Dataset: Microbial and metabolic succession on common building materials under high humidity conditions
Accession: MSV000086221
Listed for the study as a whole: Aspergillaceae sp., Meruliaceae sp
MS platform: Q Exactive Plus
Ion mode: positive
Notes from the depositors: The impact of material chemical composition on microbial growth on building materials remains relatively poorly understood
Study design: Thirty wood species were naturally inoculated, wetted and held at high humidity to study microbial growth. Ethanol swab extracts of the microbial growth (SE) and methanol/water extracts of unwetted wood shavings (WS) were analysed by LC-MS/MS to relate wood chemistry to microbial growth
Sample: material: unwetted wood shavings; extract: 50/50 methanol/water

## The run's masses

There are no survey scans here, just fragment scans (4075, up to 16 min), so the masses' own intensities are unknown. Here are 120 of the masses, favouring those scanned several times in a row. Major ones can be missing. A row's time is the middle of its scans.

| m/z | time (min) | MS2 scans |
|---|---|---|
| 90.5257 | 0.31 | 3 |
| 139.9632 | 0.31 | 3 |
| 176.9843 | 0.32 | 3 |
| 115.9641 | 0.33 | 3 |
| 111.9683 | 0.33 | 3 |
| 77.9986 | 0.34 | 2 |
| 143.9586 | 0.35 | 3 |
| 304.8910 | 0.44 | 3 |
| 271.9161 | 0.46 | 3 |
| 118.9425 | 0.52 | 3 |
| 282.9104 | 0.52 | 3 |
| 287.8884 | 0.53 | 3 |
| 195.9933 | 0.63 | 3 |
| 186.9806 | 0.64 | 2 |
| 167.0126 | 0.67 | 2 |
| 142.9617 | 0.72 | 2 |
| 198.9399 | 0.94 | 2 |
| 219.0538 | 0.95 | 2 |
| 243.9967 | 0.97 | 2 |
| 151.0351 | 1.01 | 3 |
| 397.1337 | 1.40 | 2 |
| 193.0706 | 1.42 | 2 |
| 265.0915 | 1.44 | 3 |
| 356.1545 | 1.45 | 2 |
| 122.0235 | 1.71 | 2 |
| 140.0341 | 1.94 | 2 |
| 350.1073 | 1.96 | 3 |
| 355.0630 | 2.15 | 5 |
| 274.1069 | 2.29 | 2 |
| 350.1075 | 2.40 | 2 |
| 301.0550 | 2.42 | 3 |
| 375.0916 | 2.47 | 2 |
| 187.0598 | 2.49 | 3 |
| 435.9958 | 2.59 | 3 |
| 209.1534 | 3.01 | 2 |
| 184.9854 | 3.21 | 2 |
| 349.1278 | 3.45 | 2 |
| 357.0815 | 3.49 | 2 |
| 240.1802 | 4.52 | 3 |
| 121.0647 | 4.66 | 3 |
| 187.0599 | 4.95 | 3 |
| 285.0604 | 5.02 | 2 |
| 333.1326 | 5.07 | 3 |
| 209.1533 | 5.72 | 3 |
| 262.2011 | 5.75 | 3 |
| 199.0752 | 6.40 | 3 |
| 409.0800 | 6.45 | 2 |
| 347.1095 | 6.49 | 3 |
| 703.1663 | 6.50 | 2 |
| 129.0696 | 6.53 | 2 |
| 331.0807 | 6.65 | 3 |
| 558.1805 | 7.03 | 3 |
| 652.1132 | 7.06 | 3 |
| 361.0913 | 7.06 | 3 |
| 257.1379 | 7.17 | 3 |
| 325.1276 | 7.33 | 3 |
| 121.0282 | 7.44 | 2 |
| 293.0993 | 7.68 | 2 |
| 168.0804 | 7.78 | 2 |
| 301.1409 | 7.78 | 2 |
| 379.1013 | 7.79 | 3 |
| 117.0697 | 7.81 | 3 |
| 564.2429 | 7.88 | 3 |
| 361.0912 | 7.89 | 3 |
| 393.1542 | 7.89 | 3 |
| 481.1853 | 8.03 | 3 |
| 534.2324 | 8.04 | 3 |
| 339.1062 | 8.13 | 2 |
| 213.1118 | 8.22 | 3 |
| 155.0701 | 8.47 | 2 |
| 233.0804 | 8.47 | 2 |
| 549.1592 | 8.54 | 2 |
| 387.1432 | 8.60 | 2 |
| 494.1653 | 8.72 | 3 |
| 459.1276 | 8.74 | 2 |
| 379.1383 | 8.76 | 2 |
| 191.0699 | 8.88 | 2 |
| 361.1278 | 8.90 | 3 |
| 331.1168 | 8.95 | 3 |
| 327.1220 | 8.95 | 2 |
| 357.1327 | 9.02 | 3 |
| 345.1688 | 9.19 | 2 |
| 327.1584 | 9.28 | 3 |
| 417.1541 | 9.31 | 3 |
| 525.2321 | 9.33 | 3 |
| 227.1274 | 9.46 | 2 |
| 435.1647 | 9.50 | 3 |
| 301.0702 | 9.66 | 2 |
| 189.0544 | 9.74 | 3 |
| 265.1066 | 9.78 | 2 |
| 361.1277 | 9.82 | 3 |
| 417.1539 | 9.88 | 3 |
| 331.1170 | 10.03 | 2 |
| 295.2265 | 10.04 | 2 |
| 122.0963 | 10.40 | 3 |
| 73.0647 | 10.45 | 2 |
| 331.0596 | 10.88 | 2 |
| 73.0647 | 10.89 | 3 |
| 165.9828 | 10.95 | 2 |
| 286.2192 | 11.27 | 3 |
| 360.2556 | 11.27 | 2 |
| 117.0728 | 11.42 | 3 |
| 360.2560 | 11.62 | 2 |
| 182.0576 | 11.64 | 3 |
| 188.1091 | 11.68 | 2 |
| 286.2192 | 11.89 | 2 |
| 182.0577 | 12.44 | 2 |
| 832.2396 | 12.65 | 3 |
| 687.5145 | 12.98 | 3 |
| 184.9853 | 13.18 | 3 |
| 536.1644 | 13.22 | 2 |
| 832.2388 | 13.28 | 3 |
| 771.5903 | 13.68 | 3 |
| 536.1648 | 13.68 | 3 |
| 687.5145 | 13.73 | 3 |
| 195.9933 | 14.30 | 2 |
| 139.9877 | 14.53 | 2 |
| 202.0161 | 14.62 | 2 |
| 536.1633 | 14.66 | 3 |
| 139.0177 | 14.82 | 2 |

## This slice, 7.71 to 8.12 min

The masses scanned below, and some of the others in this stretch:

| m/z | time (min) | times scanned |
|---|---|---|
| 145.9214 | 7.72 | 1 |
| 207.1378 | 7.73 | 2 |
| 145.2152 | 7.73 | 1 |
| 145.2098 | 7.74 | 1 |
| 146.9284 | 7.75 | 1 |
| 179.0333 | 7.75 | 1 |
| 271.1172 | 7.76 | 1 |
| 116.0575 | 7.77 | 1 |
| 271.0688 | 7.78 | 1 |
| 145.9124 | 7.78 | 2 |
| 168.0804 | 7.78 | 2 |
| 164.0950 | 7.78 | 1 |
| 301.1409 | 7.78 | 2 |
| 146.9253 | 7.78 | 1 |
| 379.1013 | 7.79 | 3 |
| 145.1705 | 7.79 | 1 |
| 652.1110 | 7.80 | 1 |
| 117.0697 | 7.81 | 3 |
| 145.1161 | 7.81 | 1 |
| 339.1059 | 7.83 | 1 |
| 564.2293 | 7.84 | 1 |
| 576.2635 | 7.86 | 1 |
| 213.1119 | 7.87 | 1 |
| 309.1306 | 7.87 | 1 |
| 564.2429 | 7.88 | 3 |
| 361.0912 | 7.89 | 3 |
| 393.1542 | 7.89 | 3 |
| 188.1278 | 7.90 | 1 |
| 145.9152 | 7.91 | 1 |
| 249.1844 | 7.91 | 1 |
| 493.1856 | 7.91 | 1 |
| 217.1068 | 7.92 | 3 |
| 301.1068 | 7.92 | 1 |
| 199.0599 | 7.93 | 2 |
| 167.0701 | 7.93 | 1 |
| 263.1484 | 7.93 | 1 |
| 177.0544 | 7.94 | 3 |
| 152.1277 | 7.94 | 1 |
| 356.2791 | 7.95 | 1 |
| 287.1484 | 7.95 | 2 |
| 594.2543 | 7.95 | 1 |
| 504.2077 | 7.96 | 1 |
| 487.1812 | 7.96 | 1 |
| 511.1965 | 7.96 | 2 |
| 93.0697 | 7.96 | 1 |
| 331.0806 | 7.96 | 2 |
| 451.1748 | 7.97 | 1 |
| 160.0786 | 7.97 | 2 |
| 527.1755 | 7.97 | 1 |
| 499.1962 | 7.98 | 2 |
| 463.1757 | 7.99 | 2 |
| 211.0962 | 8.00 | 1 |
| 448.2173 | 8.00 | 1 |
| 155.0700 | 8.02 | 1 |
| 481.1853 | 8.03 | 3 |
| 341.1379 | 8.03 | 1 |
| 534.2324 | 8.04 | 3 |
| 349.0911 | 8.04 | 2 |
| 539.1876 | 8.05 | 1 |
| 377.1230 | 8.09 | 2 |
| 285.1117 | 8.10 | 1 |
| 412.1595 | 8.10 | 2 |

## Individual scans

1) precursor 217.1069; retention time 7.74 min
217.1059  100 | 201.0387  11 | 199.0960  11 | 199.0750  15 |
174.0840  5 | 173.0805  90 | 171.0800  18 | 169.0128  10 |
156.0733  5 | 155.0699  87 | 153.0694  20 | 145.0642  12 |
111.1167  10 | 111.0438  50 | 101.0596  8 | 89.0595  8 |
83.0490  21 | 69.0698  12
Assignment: The ion is C10H17O5+.
Assigned peaks:
- 69.0698: C5H9+
- 83.0490: C5H7O+
- 89.0595: C4H9O2+
- 101.0596: C5H9O2+
- 111.0438: C6H7O2+
- 111.1167: C8H15+
- 145.0642: C10H9O+
- 155.0699: C8H11O3+ (C2H6O2 lost)
- 173.0805: C8H13O4+ (C2H4O lost)
- 199.0960: C10H15O4+ (H2O lost)
- 217.1059: C10H17O5+ (precursor)

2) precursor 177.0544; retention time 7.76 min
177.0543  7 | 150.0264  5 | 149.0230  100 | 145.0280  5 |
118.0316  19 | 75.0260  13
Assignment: Likely Monoethyl phthalate, CCOC(=O)c1ccccc1C(=O)O or a close isomer (C10H10O4, [M+H-H2O]+).
Assigned peaks:
- 145.0280: C9H5O2+ (CH4O lost)
- 149.0230: C8H5O3+ (C2H4 lost)
- 177.0543: C10H9O3+ (precursor)
Structure candidates for C10H10O4 [M+H-H2O]+, most likely first:
- Monoethyl phthalate, CCOC(=O)c1ccccc1C(=O)O: 19%
- none of these: 81%

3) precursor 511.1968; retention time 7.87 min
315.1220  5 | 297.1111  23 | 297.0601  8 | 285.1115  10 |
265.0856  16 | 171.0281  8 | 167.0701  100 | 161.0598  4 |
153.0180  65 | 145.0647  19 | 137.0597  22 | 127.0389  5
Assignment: C28H31O9+; most likely C28H30O9 as [M+H]+. No structure assigned.
Assigned peaks:
- 127.0389: C6H7O3+
- 137.0597: C8H9O2+
- 145.0647: C10H9O+
- 153.0180: C7H5O4+
- 161.0598: C10H9O2+
- 167.0701: C9H11O3+
- 171.0281: C7H7O5+
- 265.0856: C17H13O3+
- 285.1115: C17H17O4+
- 297.0601: C13H13O8+
- 297.1111: C18H17O4+
- 315.1220: C18H19O5+

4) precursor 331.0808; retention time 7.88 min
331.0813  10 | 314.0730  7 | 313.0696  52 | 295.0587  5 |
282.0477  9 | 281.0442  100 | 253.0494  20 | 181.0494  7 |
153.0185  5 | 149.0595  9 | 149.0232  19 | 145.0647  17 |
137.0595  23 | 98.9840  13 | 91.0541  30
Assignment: The ion is C17H15O7+.
Assigned peaks:
- 91.0541: C7H7+
- 137.0595: C8H9O2+
- 145.0647: C10H9O+
- 149.0232: C8H5O3+
- 149.0595: C9H9O2+
- 153.0185: C7H5O4+
- 181.0494: C9H9O4+
- 253.0494: C15H9O4+ (C2H6O3 lost)
- 281.0442: C16H9O5+
- 313.0696: C17H13O6+ (H2O lost)
- 331.0813: C17H15O7+ (precursor)

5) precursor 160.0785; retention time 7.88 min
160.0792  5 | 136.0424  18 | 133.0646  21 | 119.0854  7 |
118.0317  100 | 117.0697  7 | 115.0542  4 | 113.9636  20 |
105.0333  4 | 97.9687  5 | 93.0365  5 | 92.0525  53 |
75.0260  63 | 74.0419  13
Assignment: Ion formula probably C7H14NOS+.
Assigned peaks:
- 75.0260: C3H7S+ (C4H7NO lost)
- 92.0525: C3H10NS+ (C4H4O lost)
- 93.0365: C3H9OS+ (C4H5N lost)
- 118.0317: C4H8NOS+ (C3H6 lost)
- 160.0792: C7H14NOS+ (precursor)

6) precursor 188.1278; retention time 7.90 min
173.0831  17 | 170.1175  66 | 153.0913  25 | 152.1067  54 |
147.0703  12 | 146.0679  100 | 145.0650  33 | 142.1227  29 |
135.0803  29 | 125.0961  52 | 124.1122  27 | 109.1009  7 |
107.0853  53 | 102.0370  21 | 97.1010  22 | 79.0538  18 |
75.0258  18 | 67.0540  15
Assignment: C9H18NO3+; most likely C9H17NO3 as [M+H]+. No structure assigned.
Assigned peaks:
- 67.0540: C5H7+
- 79.0538: C6H7+
- 97.1010: C7H13+ (C2H5NO3 lost)
- 107.0853: C8H11+
- 109.1009: C8H13+ (CH5NO3 lost)
- 124.1122: C8H14N+ (CH2O2 + H2O lost)
- 125.0961: C8H13O+ (CH5NO2 lost)
- 135.0803: C9H11O+ (2 H2O + NH3 lost)
- 142.1227: C8H16NO+ (CH2O2 lost)
- 152.1067: C9H14NO+ (2 H2O lost)
- 153.0913: C9H13O2+ (H2O + NH3 lost)
- 170.1175: C9H16NO2+ (H2O lost)
Structure candidates for C9H17NO3 [M+H]+, most likely first:
- 9-amino-9-oxononanoic acid, NC(=O)CCCCCCCC(=O)O: 13%
- 8-amino-7-oxononanoic acid, CC(N)C(=O)CCCCCC(=O)O: 10%
- 9-amino-8-oxononanoic acid, NCC(=O)CCCCCCC(=O)O: 5%
- none of these: 72%

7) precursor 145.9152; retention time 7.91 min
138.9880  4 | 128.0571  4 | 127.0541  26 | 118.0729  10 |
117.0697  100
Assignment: No confident match or formula.

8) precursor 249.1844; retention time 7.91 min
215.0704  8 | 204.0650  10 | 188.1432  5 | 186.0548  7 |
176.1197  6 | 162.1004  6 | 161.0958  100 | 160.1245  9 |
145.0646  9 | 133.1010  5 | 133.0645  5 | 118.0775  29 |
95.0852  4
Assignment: C16H25O2+; most likely C16H24O2 as [M+H]+. No structure assigned.
Assigned peaks:
- 95.0852: C7H11+
- 118.0775: C9H10+•
- 133.0645: C9H9O+
- 133.1010: C10H13+
- 161.0958: C11H13O+ (C5H12O lost)

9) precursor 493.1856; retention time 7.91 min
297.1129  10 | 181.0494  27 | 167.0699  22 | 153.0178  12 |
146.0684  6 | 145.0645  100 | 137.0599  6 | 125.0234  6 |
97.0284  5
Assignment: Ion formula probably C28H29O8+. This ion alone may not settle the call.
Assigned peaks:
- 97.0284: C5H5O2+
- 125.0234: C6H5O3+
- 137.0599: C8H9O2+
- 145.0645: C10H9O+
- 153.0178: C7H5O4+
- 167.0699: C9H11O3+
- 181.0494: C9H9O4+

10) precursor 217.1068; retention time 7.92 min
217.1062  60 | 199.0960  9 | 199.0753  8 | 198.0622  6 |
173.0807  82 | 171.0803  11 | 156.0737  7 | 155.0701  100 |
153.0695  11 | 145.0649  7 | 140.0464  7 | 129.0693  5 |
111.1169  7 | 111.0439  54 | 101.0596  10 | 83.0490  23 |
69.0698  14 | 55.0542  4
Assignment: [M+H]+ of C10H16O5; best candidate, uncertain: Lactone G (AA-DEG), O=C1CCCCC(=O)OCCOCCO1.
Assigned peaks:
- 55.0542: C4H7+
- 69.0698: C5H9+
- 83.0490: C5H7O+
- 101.0596: C5H9O2+
- 111.0439: C6H7O2+
- 111.1169: C8H15+
- 145.0649: C10H9O+
- 155.0701: C8H11O3+ (C2H6O2 lost)
- 173.0807: C8H13O4+ (C2H4O lost)
- 199.0960: C10H15O4+ (H2O lost)
- 217.1062: C10H17O5+ (precursor)
Structure candidates for C10H16O5 [M+H]+, most likely first:
- Lactone G (AA-DEG), O=C1CCCCC(=O)OCCOCCO1: 60%
- none of these: 40%

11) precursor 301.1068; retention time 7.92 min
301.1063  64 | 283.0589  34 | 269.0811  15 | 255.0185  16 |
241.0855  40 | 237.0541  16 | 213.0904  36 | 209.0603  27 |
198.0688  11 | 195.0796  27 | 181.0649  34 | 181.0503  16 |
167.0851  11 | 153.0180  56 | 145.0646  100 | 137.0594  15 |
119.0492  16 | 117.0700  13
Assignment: The ion is C17H17O5+.
Assigned peaks:
- 117.0700: C9H9+
- 119.0492: C8H7O+
- 137.0594: C8H9O2+
- 145.0646: C10H9O+
- 153.0180: C7H5O4+
- 167.0851: C13H11+
- 181.0503: C9H9O4+
- 181.0649: C13H9O+
- 195.0796: C14H11O+
- 209.0603: C14H9O2+ (C3H8O3 lost)
- 213.0904: C14H13O2+ (C3H4O3 lost)
- 237.0541: C15H9O3+
- 241.0855: C15H13O3+ (C2H4O2 lost)
- 269.0811: C16H13O4+ (CH4O lost)
- 301.1063: C17H17O5+ (precursor)

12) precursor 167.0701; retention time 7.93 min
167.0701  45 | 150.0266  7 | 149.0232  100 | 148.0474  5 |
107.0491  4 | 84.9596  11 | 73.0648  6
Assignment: The ion is C9H11O3+. May be an in-source fragment. Much of the strong signal is not assigned to this ion.

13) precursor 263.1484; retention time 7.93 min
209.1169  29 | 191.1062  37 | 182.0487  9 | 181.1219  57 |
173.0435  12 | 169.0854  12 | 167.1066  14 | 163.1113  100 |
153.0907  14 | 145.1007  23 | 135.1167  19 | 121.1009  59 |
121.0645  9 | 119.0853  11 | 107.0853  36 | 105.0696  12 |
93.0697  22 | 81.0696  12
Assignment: C12H23O6+; most likely C12H22O6 as [M+H]+. No structure assigned.
Assigned peaks:
- 81.0696: C6H9+
- 93.0697: C7H9+
- 105.0696: C8H9+
- 107.0853: C8H11+
- 119.0853: C9H11+
- 121.0645: C8H9O+
- 121.1009: C9H13+
- 135.1167: C10H15+
- 145.1007: C11H13+
- 153.0907: C9H13O2+
- 163.1113: C11H15O+
- 167.1066: C10H15O2+
- 169.0854: C9H13O3+
- 181.1219: C11H17O2+
- 191.1062: C12H15O2+
- 209.1169: C12H17O3+ (3 H2O lost)

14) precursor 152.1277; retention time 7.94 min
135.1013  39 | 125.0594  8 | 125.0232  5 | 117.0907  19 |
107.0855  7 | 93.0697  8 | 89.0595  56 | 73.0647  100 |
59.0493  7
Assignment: [M+NH4]+ of C6H14O3; best candidate, uncertain: 2-(2-Ethoxyethoxy)ethanol, CCOCCOCCO. Class: Organooxygen compounds.
Assigned peaks:
- 59.0493: C3H7O+
- 73.0647: C4H9O+
- 89.0595: C4H9O2+
- 117.0907: C6H13O2+ (H2O + NH3 lost)
- 135.1013: C6H15O3+ (NH3 lost)
Structure candidates for C6H14O3 [M+NH4]+, most likely first:
- 2-(2-Ethoxyethoxy)ethanol, CCOCCOCCO: 54%
- none of these: 46%

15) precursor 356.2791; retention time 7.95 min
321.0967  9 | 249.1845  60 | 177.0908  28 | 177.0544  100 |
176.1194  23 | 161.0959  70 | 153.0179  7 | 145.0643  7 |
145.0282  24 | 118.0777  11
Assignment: Ion formula probably C20H38NO4+. This scan alone may not settle the call.

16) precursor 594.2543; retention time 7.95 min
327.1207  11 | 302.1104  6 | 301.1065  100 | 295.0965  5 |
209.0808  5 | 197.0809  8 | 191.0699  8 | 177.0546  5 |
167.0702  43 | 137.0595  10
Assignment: C29H40NO12+; most likely C29H36O12 as [M+NH4]+. No structure assigned.
Assigned peaks:
- 137.0595: C8H9O2+
- 167.0702: C9H11O3+
- 177.0546: C10H9O3+
- 191.0699: C11H11O3+
- 197.0809: C10H13O4+
- 209.0808: C11H13O4+
- 295.0965: C18H15O4+
- 301.1065: C17H17O5+

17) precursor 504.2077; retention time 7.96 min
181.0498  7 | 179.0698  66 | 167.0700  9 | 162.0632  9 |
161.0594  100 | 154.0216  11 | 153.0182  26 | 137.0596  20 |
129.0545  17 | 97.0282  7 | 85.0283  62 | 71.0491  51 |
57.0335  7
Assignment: Ion formula probably C22H34NO12+.
Assigned peaks:
- 57.0335: C3H5O+
- 71.0491: C4H7O+
- 85.0283: C4H5O2+
- 97.0282: C5H5O2+
- 129.0545: C6H9O3+
- 137.0596: C8H9O2+
- 153.0182: C7H5O4+
- 161.0594: C10H9O2+
- 167.0700: C9H11O3+
- 179.0698: C10H11O3+
- 181.0498: C9H9O4+
Structure candidates, most likely first:
- C=CCc1cc2c(cc1OC1OC(COC3OC(C)C(O)C(O)C3O)C(O)C(O)C1O)OCO2 as [M+NH4]+: 11%
- CC1OC(OC2C(O)C(CO)OC(OCCCCc3ccc([N+](=O)[O-])cc3)C2O)C(O)C(O)C1O as [M+H]+: 4%
- none of these: 85%

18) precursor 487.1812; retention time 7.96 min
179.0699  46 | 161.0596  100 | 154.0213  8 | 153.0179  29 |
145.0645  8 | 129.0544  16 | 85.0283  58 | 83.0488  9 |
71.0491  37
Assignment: Ion formula probably C22H31O12+.
Assigned peaks:
- 71.0491: C4H7O+
- 83.0488: C5H7O+
- 85.0283: C4H5O2+
- 129.0544: C6H9O3+
- 145.0645: C10H9O+
- 153.0179: C7H5O4+
- 161.0596: C10H9O2+
- 179.0699: C10H11O3+

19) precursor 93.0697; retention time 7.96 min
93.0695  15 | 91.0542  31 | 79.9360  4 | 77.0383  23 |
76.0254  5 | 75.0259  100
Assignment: The ion is C7H9+. Much of the strong signal is not assigned to this ion.

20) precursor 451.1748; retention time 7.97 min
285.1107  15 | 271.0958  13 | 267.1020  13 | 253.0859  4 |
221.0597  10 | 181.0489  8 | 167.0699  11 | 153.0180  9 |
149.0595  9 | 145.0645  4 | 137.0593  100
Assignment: C26H27O7+; most likely C26H26O7 as [M+H]+. No structure assigned.
Assigned peaks:
- 137.0593: C8H9O2+
- 145.0645: C10H9O+
- 149.0595: C9H9O2+
- 153.0180: C7H5O4+
- 167.0699: C9H11O3+
- 181.0489: C9H9O4+
- 221.0597: C15H9O2+
- 253.0859: C16H13O3+
- 267.1020: C17H15O3+
- 271.0958: C16H15O4+
Structure candidates for C26H26O7 [M+H]+, most likely first:
- COc1cc(C2Oc3cc(OCCO)c4c(c3CC2O)CCc2cc(O)ccc2-4)ccc1O: 39%
- none of these: 61%

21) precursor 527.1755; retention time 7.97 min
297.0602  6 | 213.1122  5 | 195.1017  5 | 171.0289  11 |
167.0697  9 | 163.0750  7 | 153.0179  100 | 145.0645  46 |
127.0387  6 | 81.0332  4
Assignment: C24H31O13+; most likely C24H30O13 as [M+H]+. No structure assigned.
Assigned peaks:
- 81.0332: C5H5O+
- 127.0387: C6H7O3+
- 145.0645: C10H9O+
- 153.0179: C7H5O4+
- 163.0750: C10H11O2+
- 167.0697: C9H11O3+
- 171.0289: C7H7O5+
- 195.1017: C11H15O3+
- 213.1122: C11H17O4+
- 297.0602: C13H13O8+

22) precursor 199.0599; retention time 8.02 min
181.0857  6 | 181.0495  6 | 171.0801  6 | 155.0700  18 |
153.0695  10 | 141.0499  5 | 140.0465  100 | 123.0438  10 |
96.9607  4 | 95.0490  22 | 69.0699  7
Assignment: C9H11O5+; most likely C9H10O5 as [M+H]+. No structure assigned.
Assigned peaks:
- 69.0699: C5H9+
- 95.0490: C6H7O+
- 123.0438: C7H7O2+ (C2H4O3 lost)
- 140.0465: C7H8O3+•
- 155.0700: C8H11O3+ (CO2 lost)
- 181.0495: C9H9O4+ (H2O lost)
Structure candidates for C9H10O5 [M+H]+, most likely first:
- Syringic acid, COc1cc(C(=O)O)cc(OC)c1O: 16%
- 3-Hydroxy-4,5-dimethoxybenzoic acid, COc1cc(C(=O)O)cc(O)c1OC: 14%
- none of these: 70%

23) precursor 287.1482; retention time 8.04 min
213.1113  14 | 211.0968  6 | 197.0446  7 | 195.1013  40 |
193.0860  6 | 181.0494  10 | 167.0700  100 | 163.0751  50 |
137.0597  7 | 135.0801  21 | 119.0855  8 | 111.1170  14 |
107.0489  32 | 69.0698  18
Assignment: C14H23O6+; most likely C14H22O6 as [M+H]+. No structure assigned.
Assigned peaks:
- 69.0698: C5H9+
- 107.0489: C7H7O+
- 111.1170: C8H15+
- 119.0855: C9H11+
- 135.0801: C9H11O+
- 137.0597: C8H9O2+
- 167.0700: C9H11O3+
- 193.0860: C11H13O3+
- 195.1013: C11H15O3+ (C3H8O3 lost)
- 211.0968: C11H15O4+ (C3H8O2 lost)
- 213.1113: C11H17O4+ (C3H6O2 lost)
Structure candidates for C14H22O6 [M+H]+, most likely first:
- COc1cc(CCCO)cc(OC)c1OC(CO)CO: 22%
- none of these: 78%

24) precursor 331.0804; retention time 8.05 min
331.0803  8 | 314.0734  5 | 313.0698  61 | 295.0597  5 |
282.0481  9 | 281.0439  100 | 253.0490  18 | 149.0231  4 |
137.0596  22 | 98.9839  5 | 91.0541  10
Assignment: The ion is C17H15O7+.
Assigned peaks:
- 91.0541: C7H7+
- 137.0596: C8H9O2+
- 149.0231: C8H5O3+
- 253.0490: C15H9O4+ (C2H6O3 lost)
- 281.0439: C16H9O5+
- 295.0597: C17H11O5+ (2 H2O lost)
- 313.0698: C17H13O6+ (H2O lost)
- 331.0803: C17H15O7+ (precursor)

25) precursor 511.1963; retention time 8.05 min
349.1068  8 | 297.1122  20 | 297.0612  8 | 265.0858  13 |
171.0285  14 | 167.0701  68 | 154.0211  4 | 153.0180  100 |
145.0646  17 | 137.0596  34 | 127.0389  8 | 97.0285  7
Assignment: Ion formula probably C28H31O9+.
Assigned peaks:
- 97.0285: C5H5O2+
- 127.0389: C6H7O3+
- 137.0596: C8H9O2+
- 145.0646: C10H9O+
- 153.0180: C7H5O4+
- 167.0701: C9H11O3+
- 171.0285: C7H7O5+
- 265.0858: C17H13O3+
- 297.1122: C18H17O4+
- 349.1068: C21H17O5+

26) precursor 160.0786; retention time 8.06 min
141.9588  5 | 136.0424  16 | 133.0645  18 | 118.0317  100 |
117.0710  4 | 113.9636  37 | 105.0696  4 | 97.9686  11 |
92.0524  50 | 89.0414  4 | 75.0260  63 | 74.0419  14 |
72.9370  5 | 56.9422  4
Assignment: Losses from the precursor: C3H6 to 118.0317. Tentative formulas, best first: C7H14NOS+, score 0.55. Assuming C7H14NOS+: assigned ions: 118.0317 C4H8NOS+, 92.0524 C3H10NS+, 89.0414 C4H9S+, 75.0260 C3H7S+.

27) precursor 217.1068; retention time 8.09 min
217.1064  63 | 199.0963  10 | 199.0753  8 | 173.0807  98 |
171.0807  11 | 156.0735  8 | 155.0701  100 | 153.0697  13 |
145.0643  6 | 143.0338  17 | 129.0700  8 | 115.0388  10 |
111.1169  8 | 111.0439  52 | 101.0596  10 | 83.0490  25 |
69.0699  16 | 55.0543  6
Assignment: The ion is C10H17O5+.
Assigned peaks:
- 55.0543: C4H7+
- 69.0699: C5H9+
- 83.0490: C5H7O+
- 101.0596: C5H9O2+
- 111.0439: C6H7O2+
- 111.1169: C8H15+
- 115.0388: C5H7O3+
- 143.0338: C6H7O4+ (C4H10O lost)
- 145.0643: C10H9O+
- 155.0701: C8H11O3+ (C2H6O2 lost)
- 173.0807: C8H13O4+ (C2H4O lost)
- 199.0963: C10H15O4+ (H2O lost)
- 217.1064: C10H17O5+ (precursor)

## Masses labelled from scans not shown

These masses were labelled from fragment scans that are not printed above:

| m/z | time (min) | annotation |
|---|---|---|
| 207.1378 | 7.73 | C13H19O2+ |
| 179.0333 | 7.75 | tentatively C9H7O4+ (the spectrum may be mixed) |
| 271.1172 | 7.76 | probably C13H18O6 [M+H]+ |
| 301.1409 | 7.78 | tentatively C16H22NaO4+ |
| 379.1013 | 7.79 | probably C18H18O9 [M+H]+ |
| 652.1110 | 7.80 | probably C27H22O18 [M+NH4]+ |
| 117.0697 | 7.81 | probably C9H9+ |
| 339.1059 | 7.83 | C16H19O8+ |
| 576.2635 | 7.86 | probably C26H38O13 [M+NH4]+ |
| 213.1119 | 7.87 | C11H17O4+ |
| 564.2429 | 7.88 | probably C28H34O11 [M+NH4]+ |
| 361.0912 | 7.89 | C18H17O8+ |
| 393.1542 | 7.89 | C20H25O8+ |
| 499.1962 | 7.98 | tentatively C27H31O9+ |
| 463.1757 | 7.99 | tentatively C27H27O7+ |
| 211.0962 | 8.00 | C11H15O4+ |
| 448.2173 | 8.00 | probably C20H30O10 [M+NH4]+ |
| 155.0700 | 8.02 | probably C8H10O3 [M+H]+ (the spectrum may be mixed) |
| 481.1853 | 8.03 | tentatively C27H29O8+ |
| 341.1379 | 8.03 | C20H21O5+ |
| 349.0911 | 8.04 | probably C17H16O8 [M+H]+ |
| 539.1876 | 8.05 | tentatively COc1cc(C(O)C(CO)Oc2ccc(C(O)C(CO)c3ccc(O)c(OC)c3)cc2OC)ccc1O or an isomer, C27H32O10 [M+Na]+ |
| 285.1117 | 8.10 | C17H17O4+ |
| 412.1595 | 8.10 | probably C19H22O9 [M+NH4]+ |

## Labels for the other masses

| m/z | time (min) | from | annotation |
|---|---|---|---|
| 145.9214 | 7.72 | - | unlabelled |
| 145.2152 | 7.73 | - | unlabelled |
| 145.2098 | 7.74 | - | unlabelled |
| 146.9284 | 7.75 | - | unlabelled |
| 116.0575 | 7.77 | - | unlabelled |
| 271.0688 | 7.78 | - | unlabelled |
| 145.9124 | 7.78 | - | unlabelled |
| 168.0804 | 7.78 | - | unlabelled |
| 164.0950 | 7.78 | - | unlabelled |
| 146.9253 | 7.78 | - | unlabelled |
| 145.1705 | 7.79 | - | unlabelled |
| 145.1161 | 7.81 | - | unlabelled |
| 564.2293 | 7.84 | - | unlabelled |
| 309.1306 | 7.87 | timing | probably [M+Na]+ of the molecule that gives 287.1484 (C14H22O6) |
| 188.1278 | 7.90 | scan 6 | probably C9H17NO3 [M+H]+ |
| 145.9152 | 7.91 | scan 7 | unlabelled |
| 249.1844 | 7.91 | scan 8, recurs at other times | probably C16H24O2 [M+H]+ (perhaps background, or a peak's tail) |
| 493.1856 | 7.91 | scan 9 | tentatively C28H29O8+ |
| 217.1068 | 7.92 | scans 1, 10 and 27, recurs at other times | tentatively Lactone G (AA-DEG), C10H16O5 [M+H]+, usually a lab contaminant (perhaps background, or a peak's tail) |
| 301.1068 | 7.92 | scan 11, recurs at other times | C17H17O5+ (perhaps background, or a peak's tail) |
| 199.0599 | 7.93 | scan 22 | probably C9H10O5 [M+H]+ |
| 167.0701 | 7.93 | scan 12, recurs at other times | probably C9H11O3+ (the spectrum may be mixed) (perhaps background, or a peak's tail) |
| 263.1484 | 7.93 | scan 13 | probably C12H22O6 [M+H]+ |
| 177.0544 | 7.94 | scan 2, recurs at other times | likely Monoethyl phthalate or an isomer, C10H10O4 [M+H-H2O]+, usually a lab contaminant (perhaps background, or a peak's tail) |
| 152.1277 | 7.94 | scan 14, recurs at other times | tentatively 2-(2-Ethoxyethoxy)ethanol, C6H14O3 [M+NH4]+, usually a lab contaminant (perhaps background, or a peak's tail) |
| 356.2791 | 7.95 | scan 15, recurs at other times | tentatively C20H38NO4+ (perhaps background, or a peak's tail) |
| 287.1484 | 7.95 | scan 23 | probably C14H22O6 [M+H]+ |
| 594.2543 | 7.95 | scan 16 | probably C29H36O12 [M+NH4]+ |
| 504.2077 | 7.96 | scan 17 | tentatively C22H34NO12+ |
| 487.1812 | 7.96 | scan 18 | tentatively C22H31O12+ |
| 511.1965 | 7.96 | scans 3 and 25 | probably C28H30O9 [M+H]+ |
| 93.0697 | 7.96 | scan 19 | probably C7H9+ (the spectrum may be mixed) |
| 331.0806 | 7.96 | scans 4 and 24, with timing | probably [M+H-H2O]+ of the molecule that gives 349.0911 (C17H16O8) |
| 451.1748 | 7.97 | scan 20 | probably C26H26O7 [M+H]+ |
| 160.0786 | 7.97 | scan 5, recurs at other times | tentatively C7H14NOS+ (perhaps background, or a peak's tail) |
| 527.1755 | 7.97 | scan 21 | probably C24H30O13 [M+H]+ |
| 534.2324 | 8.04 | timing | probably [M+NH4]+ of the molecule that gives 539.1876 (C27H32O10) |
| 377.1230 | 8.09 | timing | probably [M+H-H2O]+ of the molecule that gives 412.1595 (C19H22O9) |

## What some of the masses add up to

- At 7.95 min, 2 masses probably come from one molecule, C14H22O6: 287.1484 [M+H]+ and 309.1306 [M+Na]+.
- At 8.04 min, 2 masses probably come from one molecule, C17H16O8: 349.0911 [M+H]+ and 331.0806 [M+H-H2O]+.
- At 8.05 min, 2 masses probably come from one molecule, tentatively COc1cc(C(O)C(CO)Oc2ccc(C(O)C(CO)c3ccc(O)c(OC)c3)cc2OC)ccc1O or an isomer (C27H32O10): 539.1876 [M+Na]+ and 534.2324 [M+NH4]+.
- At 8.10 min, 2 masses probably come from one molecule, C19H22O9: 412.1595 [M+NH4]+ and 377.1230 [M+H-H2O]+.